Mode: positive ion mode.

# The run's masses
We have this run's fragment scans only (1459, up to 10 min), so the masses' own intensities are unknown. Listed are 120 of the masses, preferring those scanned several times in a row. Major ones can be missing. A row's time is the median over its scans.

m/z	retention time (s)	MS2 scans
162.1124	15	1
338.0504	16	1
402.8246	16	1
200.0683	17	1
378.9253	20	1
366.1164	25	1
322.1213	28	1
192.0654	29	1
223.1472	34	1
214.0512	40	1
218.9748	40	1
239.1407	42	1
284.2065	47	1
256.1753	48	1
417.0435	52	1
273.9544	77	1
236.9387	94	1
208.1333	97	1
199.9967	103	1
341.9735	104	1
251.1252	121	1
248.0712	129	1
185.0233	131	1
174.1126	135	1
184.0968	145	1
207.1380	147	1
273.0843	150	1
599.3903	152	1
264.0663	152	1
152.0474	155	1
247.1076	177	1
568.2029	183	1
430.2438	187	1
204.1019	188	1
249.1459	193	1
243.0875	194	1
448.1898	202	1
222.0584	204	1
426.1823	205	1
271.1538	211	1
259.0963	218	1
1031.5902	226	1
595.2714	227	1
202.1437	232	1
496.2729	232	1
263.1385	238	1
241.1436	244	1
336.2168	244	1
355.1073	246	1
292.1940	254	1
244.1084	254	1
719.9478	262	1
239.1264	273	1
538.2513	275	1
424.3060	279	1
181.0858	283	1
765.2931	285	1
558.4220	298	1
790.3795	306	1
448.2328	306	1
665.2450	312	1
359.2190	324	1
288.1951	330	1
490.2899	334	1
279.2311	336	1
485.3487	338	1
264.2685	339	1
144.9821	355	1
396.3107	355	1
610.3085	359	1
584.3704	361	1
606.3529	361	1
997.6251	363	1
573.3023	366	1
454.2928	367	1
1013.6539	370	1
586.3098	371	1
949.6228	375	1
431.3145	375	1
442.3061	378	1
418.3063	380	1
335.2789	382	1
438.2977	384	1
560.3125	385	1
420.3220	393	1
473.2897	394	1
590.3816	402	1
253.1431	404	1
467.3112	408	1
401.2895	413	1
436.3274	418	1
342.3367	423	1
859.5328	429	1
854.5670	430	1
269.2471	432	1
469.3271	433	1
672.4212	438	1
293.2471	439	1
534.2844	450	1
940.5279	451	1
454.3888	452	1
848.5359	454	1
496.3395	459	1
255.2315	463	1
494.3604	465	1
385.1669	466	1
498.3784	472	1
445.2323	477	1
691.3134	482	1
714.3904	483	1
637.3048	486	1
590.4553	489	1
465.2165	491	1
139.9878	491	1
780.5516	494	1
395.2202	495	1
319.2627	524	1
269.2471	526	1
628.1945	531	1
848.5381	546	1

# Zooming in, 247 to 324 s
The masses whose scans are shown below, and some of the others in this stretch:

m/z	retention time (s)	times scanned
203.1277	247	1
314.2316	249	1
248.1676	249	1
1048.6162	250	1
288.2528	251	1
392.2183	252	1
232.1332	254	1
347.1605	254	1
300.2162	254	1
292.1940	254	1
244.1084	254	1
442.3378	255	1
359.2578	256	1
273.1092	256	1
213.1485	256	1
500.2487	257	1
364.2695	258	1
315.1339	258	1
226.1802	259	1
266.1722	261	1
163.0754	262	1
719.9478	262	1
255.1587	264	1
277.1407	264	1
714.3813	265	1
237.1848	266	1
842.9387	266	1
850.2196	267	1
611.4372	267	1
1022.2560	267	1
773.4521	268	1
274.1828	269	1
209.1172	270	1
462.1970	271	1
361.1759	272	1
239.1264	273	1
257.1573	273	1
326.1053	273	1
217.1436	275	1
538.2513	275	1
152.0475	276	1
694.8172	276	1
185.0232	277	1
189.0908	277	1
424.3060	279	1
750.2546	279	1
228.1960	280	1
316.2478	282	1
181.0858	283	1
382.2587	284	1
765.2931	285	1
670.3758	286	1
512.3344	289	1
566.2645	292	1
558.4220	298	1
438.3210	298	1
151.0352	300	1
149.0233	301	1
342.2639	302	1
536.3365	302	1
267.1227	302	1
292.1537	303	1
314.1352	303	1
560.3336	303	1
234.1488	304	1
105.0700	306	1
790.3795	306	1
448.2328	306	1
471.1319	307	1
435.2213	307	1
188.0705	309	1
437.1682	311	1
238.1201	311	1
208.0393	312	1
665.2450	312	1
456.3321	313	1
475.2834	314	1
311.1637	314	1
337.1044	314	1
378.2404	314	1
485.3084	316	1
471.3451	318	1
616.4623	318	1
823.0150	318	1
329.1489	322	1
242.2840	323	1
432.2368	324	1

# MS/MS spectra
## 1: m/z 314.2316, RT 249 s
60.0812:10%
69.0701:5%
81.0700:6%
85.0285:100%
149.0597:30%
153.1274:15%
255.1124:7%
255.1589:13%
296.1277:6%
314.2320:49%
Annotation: acylcarnitine; CAR 10:1; C17H31NO4; [M+H]+.
Fragment ions: 60.0812 = C3H10N+; 69.0701 = C5H9+; 81.0700 = C6H9+; 85.0285 = C4H5O2+; 149.0597 = C9H9O2+; 153.1274 = C10H17O+ (loss of C7H15NO3); 255.1589 = C14H23O4+ (loss of C3H9N); 314.2320 = precursor

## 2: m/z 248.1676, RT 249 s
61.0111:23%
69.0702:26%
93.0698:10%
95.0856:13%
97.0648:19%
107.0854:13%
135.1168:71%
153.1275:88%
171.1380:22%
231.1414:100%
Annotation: Ion formula C12H26NO2S+; adduct and structure open.
Fragment ions: 61.0111 = C2H5S+ (loss of C10H21NO2); 69.0702 = C5H9+ (loss of C7H17NO2S); 93.0698 = C7H9+; 95.0856 = C7H11+; 97.0648 = C6H9O+; 107.0854 = C8H11+; 135.1168 = C10H15+; 153.1275 = C10H17O+; 171.1380 = C10H19O2+ (loss of C2H7NS); 231.1414 = C12H23O2S+ (loss of NH3)

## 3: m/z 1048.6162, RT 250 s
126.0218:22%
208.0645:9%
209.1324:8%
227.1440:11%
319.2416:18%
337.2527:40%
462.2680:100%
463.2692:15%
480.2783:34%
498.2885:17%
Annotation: Ion formula C52H94N3O14S2+; adduct and structure open. This ion alone may not settle the call.
Fragment ions: 126.0218 = C2H8NO3S+; 208.0645 = C7H14NO4S+; 227.1440 = C16H19O+; 462.2680 = C26H40NO4S+; 480.2783 = C26H42NO5S+; 498.2885 = C26H44NO6S+

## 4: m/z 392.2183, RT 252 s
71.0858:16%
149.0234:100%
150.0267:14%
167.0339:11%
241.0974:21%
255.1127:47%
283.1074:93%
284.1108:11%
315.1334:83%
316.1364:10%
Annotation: Small ions: 71.0858 C5H11+.

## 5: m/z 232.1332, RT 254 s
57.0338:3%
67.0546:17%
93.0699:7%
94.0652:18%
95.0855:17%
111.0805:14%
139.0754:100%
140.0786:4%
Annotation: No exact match. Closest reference: Methfuroxam, Cc1oc(C)c(C(=O)Nc2ccccc2)c1C ([M+H]+ 230.1176), shifted by +2.0157 (+H2). Formula C14H17NO2, [M+H]+. Likely change: two more hydrogens (a reduced form). The formula is firmer than the structure.
Fragment ions: 57.0338 = C3H5O+ (loss of C11H13NO); 67.0546 = C5H7+ (loss of C9H11NO2); 93.0699 = C7H9+ (loss of C7H9NO2); 94.0652 = C6H8N+ (loss of C8H10O2); 95.0855 = C7H11+ (loss of C7H7NO2); 111.0805 = C7H11O+ (loss of C7H7NO); 139.0754 = C8H11O2+ (loss of C6H7N)

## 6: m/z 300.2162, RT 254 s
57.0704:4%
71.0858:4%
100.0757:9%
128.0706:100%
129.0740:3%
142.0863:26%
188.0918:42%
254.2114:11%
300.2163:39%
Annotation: C16H30NO4+; most likely C16H29NO4 as [M+H]+. No structure assigned. Likely class: Carboxylic acids and derivatives.
Chance of each structure for C16H29NO4 [M+H]+: 4-(2-ethylhexoxy)-4-oxo-2-pyrrolidin-1-ylbutanoic acid, CCCCC(CC)COC(=O)CC(C(=O)O)N1CCCC1: 0.22; CCCCC(CC)COC(=O)CCN1CCCC1C(=O)O (in silico): 0.08; other: 0.70
Fragment ions: 71.0858 = C5H11+; 100.0757 = C5H10NO+; 128.0706 = C6H10NO2+ (loss of C10H20O2); 142.0863 = C7H12NO2+ (loss of C9H18O2); 188.0918 = C8H14NO4+ (loss of C8H16); 254.2114 = C15H28NO2+ (loss of CH2O2); 300.2163 = precursor

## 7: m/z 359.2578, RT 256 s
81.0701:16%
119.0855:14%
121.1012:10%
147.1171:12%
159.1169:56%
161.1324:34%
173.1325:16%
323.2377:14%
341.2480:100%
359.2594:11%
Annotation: Ion formula C23H35O3+; adduct and structure open. Likely class: Steroids and steroid derivatives.
Fragment ions: 81.0701 = C6H9+; 119.0855 = C9H11+; 121.1012 = C9H13+; 147.1171 = C11H15+; 159.1169 = C12H15+; 161.1324 = C12H17+ (loss of C11H18O3); 173.1325 = C13H17+ (loss of C10H18O3); 323.2377 = C23H31O+ (loss of 2 H2O); 341.2480 = C23H33O2+ (loss of H2O); 359.2594 = precursor

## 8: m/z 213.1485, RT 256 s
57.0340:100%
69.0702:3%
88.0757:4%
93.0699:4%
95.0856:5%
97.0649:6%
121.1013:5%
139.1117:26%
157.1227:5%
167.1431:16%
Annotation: Ion formula C12H21O3+; adduct and structure open.
Fragment ions: 57.0340 = C3H5O+ (loss of C9H16O2); 95.0856 = C7H11+ (loss of C5H10O3); 97.0649 = C6H9O+ (loss of C6H12O2); 121.1013 = C9H13+ (loss of C3H8O3); 139.1117 = C9H15O+ (loss of C3H6O2); 157.1227 = C9H17O2+ (loss of C3H4O); 167.1431 = C11H19O+ (loss of CH2O2)

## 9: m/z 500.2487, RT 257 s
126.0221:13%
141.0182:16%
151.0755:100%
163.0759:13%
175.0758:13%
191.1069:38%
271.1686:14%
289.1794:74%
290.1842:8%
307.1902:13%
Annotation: C24H38NO10+; most likely C24H34O10 as [M+NH4]+. No structure assigned.
Fragment ions: 141.0182 = C6H5O4+; 151.0755 = C9H11O2+; 163.0759 = C10H11O2+; 175.0758 = C11H11O2+; 191.1069 = C12H15O2+; 271.1686 = C18H23O2+; 289.1794 = C18H25O3+; 307.1902 = C18H27O4+ (loss of C6H11NO6)

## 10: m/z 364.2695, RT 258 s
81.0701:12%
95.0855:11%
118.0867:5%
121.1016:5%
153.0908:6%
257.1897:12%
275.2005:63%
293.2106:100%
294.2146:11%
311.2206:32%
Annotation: C18H38NO6+; most likely C18H34O6 as [M+NH4]+. No structure assigned. Likely class: Fatty Acyls.
Chance of each structure for C18H34O6 [M+NH4]+: Phloionic acid, O=C(O)CCCCCCCC(O)C(O)CCCCCCCC(=O)O: 0.24; CCCCCC(O)C(O)C1OC1C(O)CCCCCCCC(=O)O: 0.05; other: 0.71
Fragment ions: 81.0701 = C6H9+; 95.0855 = C7H11+; 121.1016 = C9H13+; 153.0908 = C9H13O2+; 275.2005 = C18H27O2+; 293.2106 = C18H29O3+; 311.2206 = C18H31O4+ (loss of 2 H2O + NH3)

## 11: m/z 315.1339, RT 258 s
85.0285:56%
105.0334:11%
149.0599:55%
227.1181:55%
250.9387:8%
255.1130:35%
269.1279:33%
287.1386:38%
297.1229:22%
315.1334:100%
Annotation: Best ion formula, uncertain: C17H19N2O4+.
Fragment ions: 85.0285 = C4H5O2+; 105.0334 = C7H5O+; 149.0599 = C9H9O2+ (loss of C8H10N2O2); 227.1181 = C14H15N2O+ (loss of C3H4O3); 255.1130 = C15H15N2O2+ (loss of C2H4O2); 269.1279 = C16H17N2O2+ (loss of CH2O2); 287.1386 = C16H19N2O3+ (loss of CO); 297.1229 = C17H17N2O3+ (loss of H2O); 315.1334 = precursor

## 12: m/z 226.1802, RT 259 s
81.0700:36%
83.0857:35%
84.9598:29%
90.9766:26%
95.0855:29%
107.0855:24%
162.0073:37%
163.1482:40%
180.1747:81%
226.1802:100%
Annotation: Ion formula C13H24NO2+; adduct and structure open.
Fragment ions: 81.0700 = C6H9+ (loss of C7H15NO2); 83.0857 = C6H11+ (loss of C7H13NO2); 95.0855 = C7H11+ (loss of C6H13NO2); 107.0855 = C8H11+ (loss of C5H13NO2); 163.1482 = C12H19+ (loss of CH5NO2); 180.1747 = C12H22N+ (loss of CH2O2); 226.1802 = precursor

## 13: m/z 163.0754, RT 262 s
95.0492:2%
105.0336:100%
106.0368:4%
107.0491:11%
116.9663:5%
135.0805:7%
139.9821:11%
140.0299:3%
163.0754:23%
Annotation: Ion formula C10H11O2+; adduct and structure open.
Chance of each structure for C10H10O2 [M+H]+: Allyl benzoate, C=CCOC(=O)c1ccccc1: 0.40; 1-phenylbutane-1,2-dione, CCC(=O)C(=O)c1ccccc1: 0.11; other: 0.49
Fragment ions: 105.0336 = C7H5O+ (loss of C3H6O); 107.0491 = C7H7O+ (loss of C3H4O); 135.0805 = C9H11O+ (loss of CO); 163.0754 = precursor

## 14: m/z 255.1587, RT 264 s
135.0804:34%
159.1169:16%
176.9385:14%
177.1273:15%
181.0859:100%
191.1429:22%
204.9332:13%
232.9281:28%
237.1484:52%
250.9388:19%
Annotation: C14H23O4+; most likely C14H22O4 as [M+H]+. No structure assigned.
Fragment ions: 135.0804 = C9H11O+ (loss of C5H12O3); 159.1169 = C12H15+; 177.1273 = C12H17O+ (loss of C2H6O3); 181.0859 = C10H13O3+ (loss of C4H10O); 191.1429 = C13H19O+ (loss of CH2O2 + H2O); 237.1484 = C14H21O3+ (loss of H2O)

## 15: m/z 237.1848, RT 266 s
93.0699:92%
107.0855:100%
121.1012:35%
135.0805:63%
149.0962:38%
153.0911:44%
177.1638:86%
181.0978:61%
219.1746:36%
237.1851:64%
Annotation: Ion formula C15H25O2+; adduct and structure open.
Fragment ions: 93.0699 = C7H9+ (loss of C8H16O2); 107.0855 = C8H11+ (loss of C7H14O2); 121.1012 = C9H13+ (loss of C6H12O2); 135.0805 = C9H11O+ (loss of C6H14O); 149.0962 = C10H13O+ (loss of C5H12O); 153.0911 = C9H13O2+ (loss of C6H12); 177.1638 = C13H21+ (loss of C2H4O2); 219.1746 = C15H23O+ (loss of H2O); 237.1851 = precursor

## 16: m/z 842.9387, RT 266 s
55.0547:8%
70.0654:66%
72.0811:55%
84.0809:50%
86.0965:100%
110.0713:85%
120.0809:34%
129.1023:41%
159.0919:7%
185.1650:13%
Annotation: Small ions: 159.0919 C10H11N2+, 129.1023 C6H13N2O+, 120.0809 C8H10N+, 110.0713 C5H8N3+, 86.0965 C5H12N+, 84.0809 C5H10N+, 72.0811 C4H10N+, 70.0654 C4H8N+, 55.0547 C4H7+. Possible markers: 120.0809 (phenylalanine immonium), 110.0713 (histidine immonium), 86.0965 (leucine or isoleucine immonium).

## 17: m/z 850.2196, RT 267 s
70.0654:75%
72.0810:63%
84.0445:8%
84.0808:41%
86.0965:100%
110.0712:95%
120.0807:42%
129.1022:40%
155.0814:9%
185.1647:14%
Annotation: Small ions: 155.0814 C7H11N2O2+, 129.1022 C6H13N2O+, 120.0807 C8H10N+, 110.0712 C5H8N3+, 86.0965 C5H12N+, 84.0808 C5H10N+, 84.0445 C4H6NO+, 72.0810 C4H10N+, 70.0654 C4H8N+. Possible markers: 120.0807 (phenylalanine immonium), 110.0712 (histidine immonium), 86.0965 (leucine or isoleucine immonium).

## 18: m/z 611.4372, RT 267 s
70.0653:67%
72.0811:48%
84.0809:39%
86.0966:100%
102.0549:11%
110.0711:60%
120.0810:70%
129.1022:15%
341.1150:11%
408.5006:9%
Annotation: Small ions: 129.1022 C6H13N2O+, 120.0810 C8H10N+, 110.0711 C5H8N3+, 102.0549 C4H8NO2+, 86.0966 C5H12N+, 84.0809 C5H10N+, 72.0811 C4H10N+, 70.0653 C4H8N+. Possible markers: 120.0810 (phenylalanine immonium), 110.0711 (histidine immonium), 86.0966 (leucine or isoleucine immonium). Tentative formulas, best first: C32H59N4O7+, score 0.32.

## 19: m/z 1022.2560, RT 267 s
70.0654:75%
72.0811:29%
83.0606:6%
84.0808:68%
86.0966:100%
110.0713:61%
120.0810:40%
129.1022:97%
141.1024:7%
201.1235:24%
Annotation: Small ions: 141.1024 C7H13N2O+, 129.1022 C6H13N2O+, 120.0810 C8H10N+, 110.0713 C5H8N3+, 86.0966 C5H12N+, 84.0808 C5H10N+, 83.0606 C4H7N2+, 72.0811 C4H10N+, 70.0654 C4H8N+. Possible markers: 120.0810 (phenylalanine immonium), 110.0713 (histidine immonium), 86.0966 (leucine or isoleucine immonium).

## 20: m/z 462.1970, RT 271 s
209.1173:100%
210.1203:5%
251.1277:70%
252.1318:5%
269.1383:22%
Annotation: C20H32NO11+; most likely C20H28O11 as [M+NH4]+. No structure assigned.
Fragment ions: 209.1173 = C12H17O3+; 251.1277 = C14H19O4+; 269.1383 = C14H21O5+ (loss of C6H11NO6)

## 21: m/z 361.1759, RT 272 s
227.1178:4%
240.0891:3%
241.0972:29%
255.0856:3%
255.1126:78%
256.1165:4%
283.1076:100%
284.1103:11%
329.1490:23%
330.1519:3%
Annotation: C19H25N2O5+; most likely C19H24N2O5 as [M+H]+. No structure assigned.
Fragment ions: 241.0972 = C14H13N2O2+ (loss of C5H12O3); 255.1126 = C15H15N2O2+ (loss of C4H10O3); 283.1076 = C16H15N2O3+; 329.1490 = C18H21N2O4+ (loss of CH4O)

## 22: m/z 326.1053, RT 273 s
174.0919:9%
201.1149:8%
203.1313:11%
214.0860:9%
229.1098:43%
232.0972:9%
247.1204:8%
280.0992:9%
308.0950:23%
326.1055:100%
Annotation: C15H20NO5S+; most likely C15H19NO5S as [M+H]+. No structure assigned.
Fragment ions: 174.0919 = C11H12NO+ (loss of C4H8O4S); 201.1149 = C13H15NO+•; 203.1313 = C13H17NO+•; 214.0860 = C13H12NO2+; 229.1098 = C14H15NO2+•; 232.0972 = C13H14NO3+ (loss of C2H6O2S); 247.1204 = C14H17NO3+•; 280.0992 = C14H18NO3S+ (loss of CH2O2); 308.0950 = C15H18NO4S+ (loss of H2O); 326.1055 = precursor

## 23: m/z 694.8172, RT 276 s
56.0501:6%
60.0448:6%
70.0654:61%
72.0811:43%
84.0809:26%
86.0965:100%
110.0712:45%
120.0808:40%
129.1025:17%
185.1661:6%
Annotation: Small ions: 129.1025 C6H13N2O+, 120.0808 C8H10N+, 110.0712 C5H8N3+, 86.0965 C5H12N+, 84.0809 C5H10N+, 72.0811 C4H10N+, 70.0654 C4H8N+, 60.0448 C2H6NO+. Possible markers: 120.0808 (phenylalanine immonium), 110.0712 (histidine immonium), 86.0965 (leucine or isoleucine immonium).

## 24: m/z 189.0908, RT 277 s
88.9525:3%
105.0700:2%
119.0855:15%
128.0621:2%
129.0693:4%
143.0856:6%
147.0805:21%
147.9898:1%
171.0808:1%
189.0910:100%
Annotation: Ion formula C12H13O2+; adduct and structure open.
Fragment ions: 105.0700 = C8H9+ (loss of C4H4O2); 119.0855 = C9H11+ (loss of C3H2O2); 128.0621 = C10H8+•; 129.0693 = C10H9+ (loss of C2H4O2); 143.0856 = C11H11+ (loss of CH2O2); 147.0805 = C10H11O+ (loss of C2H2O); 171.0808 = C12H11O+ (loss of H2O); 189.0910 = precursor

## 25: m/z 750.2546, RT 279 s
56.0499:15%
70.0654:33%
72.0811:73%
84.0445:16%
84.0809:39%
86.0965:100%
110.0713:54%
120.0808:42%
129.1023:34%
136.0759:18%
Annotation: Small ions: 136.0759 C8H10NO+, 129.1023 C6H13N2O+, 120.0808 C8H10N+, 110.0713 C5H8N3+, 86.0965 C5H12N+, 84.0809 C5H10N+, 84.0445 C4H6NO+, 72.0811 C4H10N+, 70.0654 C4H8N+, 56.0499 C3H6N+. Possible markers: 136.0759 (tyrosine immonium), 120.0808 (phenylalanine immonium), 110.0713 (histidine immonium).

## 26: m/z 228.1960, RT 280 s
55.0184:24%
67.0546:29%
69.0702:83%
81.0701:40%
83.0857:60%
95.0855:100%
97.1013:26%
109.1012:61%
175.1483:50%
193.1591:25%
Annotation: Ion formula C13H26NO2+; adduct and structure open. Likely class: Fatty Acyls.
Fragment ions: 55.0184 = C3H3O+ (loss of C10H23NO); 67.0546 = C5H7+ (loss of C8H19NO2); 69.0702 = C5H9+ (loss of C8H17NO2); 81.0701 = C6H9+ (loss of C7H17NO2); 83.0857 = C6H11+ (loss of C7H15NO2); 95.0855 = C7H11+ (loss of C6H15NO2); 97.1013 = C7H13+ (loss of C6H13NO2); 109.1012 = C8H13+ (loss of C5H13NO2); 175.1483 = C13H19+ (loss of 2 H2O + NH3); 193.1591 = C13H21O+ (loss of H2O + NH3)

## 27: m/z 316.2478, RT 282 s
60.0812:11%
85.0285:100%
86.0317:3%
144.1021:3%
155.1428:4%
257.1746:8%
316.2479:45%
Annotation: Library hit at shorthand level: CAR 10:0 | C17H33NO4 | [M+H]+. Compound class: acylcarnitine.
Fragment ions: 60.0812 = C3H10N+; 85.0285 = C4H5O2+; 144.1021 = C7H14NO2+ (loss of C10H20O2); 155.1428 = C10H19O+ (loss of C7H15NO3); 257.1746 = C14H25O4+ (loss of C3H9N); 316.2479 = precursor

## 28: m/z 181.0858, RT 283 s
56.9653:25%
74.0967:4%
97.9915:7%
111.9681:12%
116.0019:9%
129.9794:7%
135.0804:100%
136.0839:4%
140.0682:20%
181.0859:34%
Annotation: C10H13O3+; most likely C10H12O3 as [M+H]+. No structure assigned.
Fragment ions: 135.0804 = C9H11O+ (loss of CH2O2); 181.0859 = precursor

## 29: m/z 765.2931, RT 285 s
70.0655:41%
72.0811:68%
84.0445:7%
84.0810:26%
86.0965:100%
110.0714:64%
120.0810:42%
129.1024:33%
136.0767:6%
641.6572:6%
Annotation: Small ions: 129.1024 C6H13N2O+, 120.0810 C8H10N+, 110.0714 C5H8N3+, 86.0965 C5H12N+, 84.0810 C5H10N+, 84.0445 C4H6NO+, 72.0811 C4H10N+, 70.0655 C4H8N+. Possible markers: 120.0810 (phenylalanine immonium), 110.0714 (histidine immonium), 86.0965 (leucine or isoleucine immonium).

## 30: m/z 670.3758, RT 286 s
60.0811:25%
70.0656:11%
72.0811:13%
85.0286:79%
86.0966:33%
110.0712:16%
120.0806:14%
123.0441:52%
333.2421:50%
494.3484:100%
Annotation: C34H56NO12+; most likely C34H55NO12 as [M+H]+. No structure assigned. Likely class: Fatty Acyls.
Chance of each structure for C34H55NO12 [M+H]+: C[N+](C)(C)CC(CC(=O)[O-])OC(=O)CCCCCCCCCCCCCCc1cc(O)cc(OC2OC(C(=O)O)C(O)C(O)C2O)c1 (in silico): 0.22; other: 0.78
Fragment ions: 60.0811 = C3H10N+; 70.0656 = C4H8N+; 72.0811 = C4H10N+; 85.0286 = C4H5O2+; 86.0966 = C5H12N+; 120.0806 = C8H10N+; 123.0441 = C7H7O2+; 333.2421 = C21H33O3+; 494.3484 = C28H48NO6+ (loss of C6H8O6)

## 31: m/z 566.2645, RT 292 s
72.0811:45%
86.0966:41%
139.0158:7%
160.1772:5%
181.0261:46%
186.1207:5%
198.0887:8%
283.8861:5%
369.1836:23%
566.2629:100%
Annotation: Small ions: 86.0966 C5H12N+, 72.0811 C4H10N+. Possible markers: 86.0966 (leucine or isoleucine immonium).

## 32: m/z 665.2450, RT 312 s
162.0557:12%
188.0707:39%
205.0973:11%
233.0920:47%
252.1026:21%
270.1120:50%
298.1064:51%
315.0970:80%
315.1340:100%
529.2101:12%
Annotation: Tentative formulas, best first: C33H37N4O11+, score 0.08.

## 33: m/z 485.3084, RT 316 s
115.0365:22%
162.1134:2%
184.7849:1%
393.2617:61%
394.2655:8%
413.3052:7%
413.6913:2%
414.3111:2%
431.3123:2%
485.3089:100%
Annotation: Ion formula C24H46NaO8+; adduct and structure open.
Fragment ions: 115.0365 = C3H8NaO3+; 393.2617 = C21H38NaO5+ (loss of C3H8O3); 485.3089 = precursor

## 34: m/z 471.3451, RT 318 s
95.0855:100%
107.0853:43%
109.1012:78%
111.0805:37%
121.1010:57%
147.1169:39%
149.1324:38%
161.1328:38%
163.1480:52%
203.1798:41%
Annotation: Ion formula C30H47O4+; adduct and structure open. Likely class: Prenol lipids.
Fragment ions: 95.0855 = C7H11+; 107.0853 = C8H11+; 109.1012 = C8H13+; 111.0805 = C7H11O+; 121.1010 = C9H13+; 147.1169 = C11H15+; 149.1324 = C11H17+; 161.1328 = C12H17+; 163.1480 = C12H19+; 203.1798 = C15H23+

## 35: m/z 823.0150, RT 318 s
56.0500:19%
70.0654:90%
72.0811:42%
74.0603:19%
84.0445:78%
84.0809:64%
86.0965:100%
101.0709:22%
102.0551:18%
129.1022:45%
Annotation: Small ions: 129.1022 C6H13N2O+, 102.0551 C4H8NO2+, 101.0709 C4H9N2O+, 86.0965 C5H12N+, 84.0809 C5H10N+, 84.0445 C4H6NO+, 74.0603 C3H8NO+, 72.0811 C4H10N+, 70.0654 C4H8N+, 56.0500 C3H6N+. Possible markers: 86.0965 (leucine or isoleucine immonium), 84.0809 (lysine or pipecolate immonium), 84.0445 (glutamate or glutamine fragment).

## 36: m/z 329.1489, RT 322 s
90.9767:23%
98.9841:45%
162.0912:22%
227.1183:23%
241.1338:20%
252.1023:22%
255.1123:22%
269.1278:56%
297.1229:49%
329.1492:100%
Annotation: Ion formula C18H21N2O4+; adduct and structure open.
Fragment ions: 162.0912 = C10H12NO+ (loss of C8H9NO3); 227.1183 = C14H15N2O+ (loss of C4H6O3); 241.1338 = C15H17N2O+ (loss of C3H4O3); 252.1023 = C16H14NO2+ (loss of C2H7NO2); 255.1123 = C15H15N2O2+ (loss of C3H6O2); 269.1278 = C16H17N2O2+ (loss of C2H4O2); 297.1229 = C17H17N2O3+ (loss of CH4O); 329.1492 = precursor

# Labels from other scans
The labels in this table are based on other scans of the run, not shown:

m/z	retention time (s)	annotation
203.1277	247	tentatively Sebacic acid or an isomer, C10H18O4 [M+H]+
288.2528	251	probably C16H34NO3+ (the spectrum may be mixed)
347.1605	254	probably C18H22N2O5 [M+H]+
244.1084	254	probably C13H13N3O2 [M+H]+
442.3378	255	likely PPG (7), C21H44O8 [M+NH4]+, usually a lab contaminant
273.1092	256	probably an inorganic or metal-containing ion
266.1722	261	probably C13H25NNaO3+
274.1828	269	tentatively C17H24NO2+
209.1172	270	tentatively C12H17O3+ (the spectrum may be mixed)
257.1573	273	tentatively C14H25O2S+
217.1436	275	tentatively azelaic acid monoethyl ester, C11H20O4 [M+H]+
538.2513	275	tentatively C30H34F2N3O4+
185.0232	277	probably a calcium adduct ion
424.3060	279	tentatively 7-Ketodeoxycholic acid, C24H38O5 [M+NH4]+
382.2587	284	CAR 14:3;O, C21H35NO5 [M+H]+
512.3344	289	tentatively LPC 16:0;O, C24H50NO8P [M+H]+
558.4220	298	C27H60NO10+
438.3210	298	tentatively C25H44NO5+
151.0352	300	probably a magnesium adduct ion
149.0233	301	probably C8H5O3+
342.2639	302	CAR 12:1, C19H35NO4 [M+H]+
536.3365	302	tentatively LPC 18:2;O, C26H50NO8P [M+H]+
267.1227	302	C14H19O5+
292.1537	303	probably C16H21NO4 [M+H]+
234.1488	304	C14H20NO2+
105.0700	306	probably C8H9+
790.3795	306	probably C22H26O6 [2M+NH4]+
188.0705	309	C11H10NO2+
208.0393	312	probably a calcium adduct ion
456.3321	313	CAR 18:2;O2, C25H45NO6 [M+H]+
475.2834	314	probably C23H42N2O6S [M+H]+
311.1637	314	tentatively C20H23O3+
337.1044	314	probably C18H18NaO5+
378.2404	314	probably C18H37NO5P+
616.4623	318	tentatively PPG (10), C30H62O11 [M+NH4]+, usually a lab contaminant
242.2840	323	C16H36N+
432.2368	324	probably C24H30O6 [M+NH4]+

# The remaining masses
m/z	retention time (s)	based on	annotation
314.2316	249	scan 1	CAR 10:1, C17H31NO4 [M+H]+
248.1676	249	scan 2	C12H26NO2S+
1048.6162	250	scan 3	probably C52H94N3O14S2+
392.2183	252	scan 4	unlabelled
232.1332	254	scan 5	probably C14H17NO2 [M+H]+
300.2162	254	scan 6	probably C16H29NO4 [M+H]+
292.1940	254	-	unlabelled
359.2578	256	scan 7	C23H35O3+
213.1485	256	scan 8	C12H21O3+
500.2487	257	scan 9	probably C24H34O10 [M+NH4]+
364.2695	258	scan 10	probably C18H34O6 [M+NH4]+
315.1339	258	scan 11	tentatively C17H19N2O4+
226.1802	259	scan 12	C13H24NO2+
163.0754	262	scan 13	C10H11O2+
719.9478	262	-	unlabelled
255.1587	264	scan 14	probably C14H22O4 [M+H]+
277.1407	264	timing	probably [M+Na]+ of the molecule that gives 255.1587 (C14H22O4)
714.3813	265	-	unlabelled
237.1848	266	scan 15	C15H25O2+
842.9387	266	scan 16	unlabelled
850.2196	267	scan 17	unlabelled
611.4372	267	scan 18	unlabelled
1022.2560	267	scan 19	unlabelled
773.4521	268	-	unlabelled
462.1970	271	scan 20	probably C20H28O11 [M+NH4]+
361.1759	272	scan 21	probably C19H24N2O5 [M+H]+
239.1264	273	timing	probably [M+Na]+ of the molecule that gives 217.1436 (tentatively azelaic acid monoethyl ester)
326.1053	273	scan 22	probably C15H19NO5S [M+H]+
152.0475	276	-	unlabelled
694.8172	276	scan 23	unlabelled
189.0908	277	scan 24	C12H13O2+
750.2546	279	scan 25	unlabelled
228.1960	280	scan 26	C13H26NO2+
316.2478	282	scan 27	putatively CAR 10:0, C17H33NO4 [M+H]+
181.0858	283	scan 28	probably C10H12O3 [M+H]+
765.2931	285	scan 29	unlabelled
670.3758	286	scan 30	probably C34H55NO12 [M+H]+
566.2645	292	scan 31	unlabelled
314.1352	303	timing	probably [M+Na]+ of the molecule that gives 292.1537 (C16H21NO4)
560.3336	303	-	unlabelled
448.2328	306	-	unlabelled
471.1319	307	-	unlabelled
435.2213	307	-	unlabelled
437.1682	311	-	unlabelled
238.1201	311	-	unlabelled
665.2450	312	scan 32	unlabelled
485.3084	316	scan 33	C24H46NaO8+
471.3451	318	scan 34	C30H47O4+
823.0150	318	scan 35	unlabelled
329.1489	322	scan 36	C18H21N2O4+

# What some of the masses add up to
- At 264 s, 2 masses probably come from one molecule, C14H22O4: 255.1587 [M+H]+ and 277.1407 [M+Na]+.
- At 275 s, 2 masses probably come from one molecule, tentatively azelaic acid monoethyl ester (C11H20O4): 217.1436 [M+H]+ and 239.1264 [M+Na]+.
- At 303 s, 2 masses probably come from one molecule, C16H21NO4: 292.1537 [M+H]+ and 314.1352 [M+Na]+.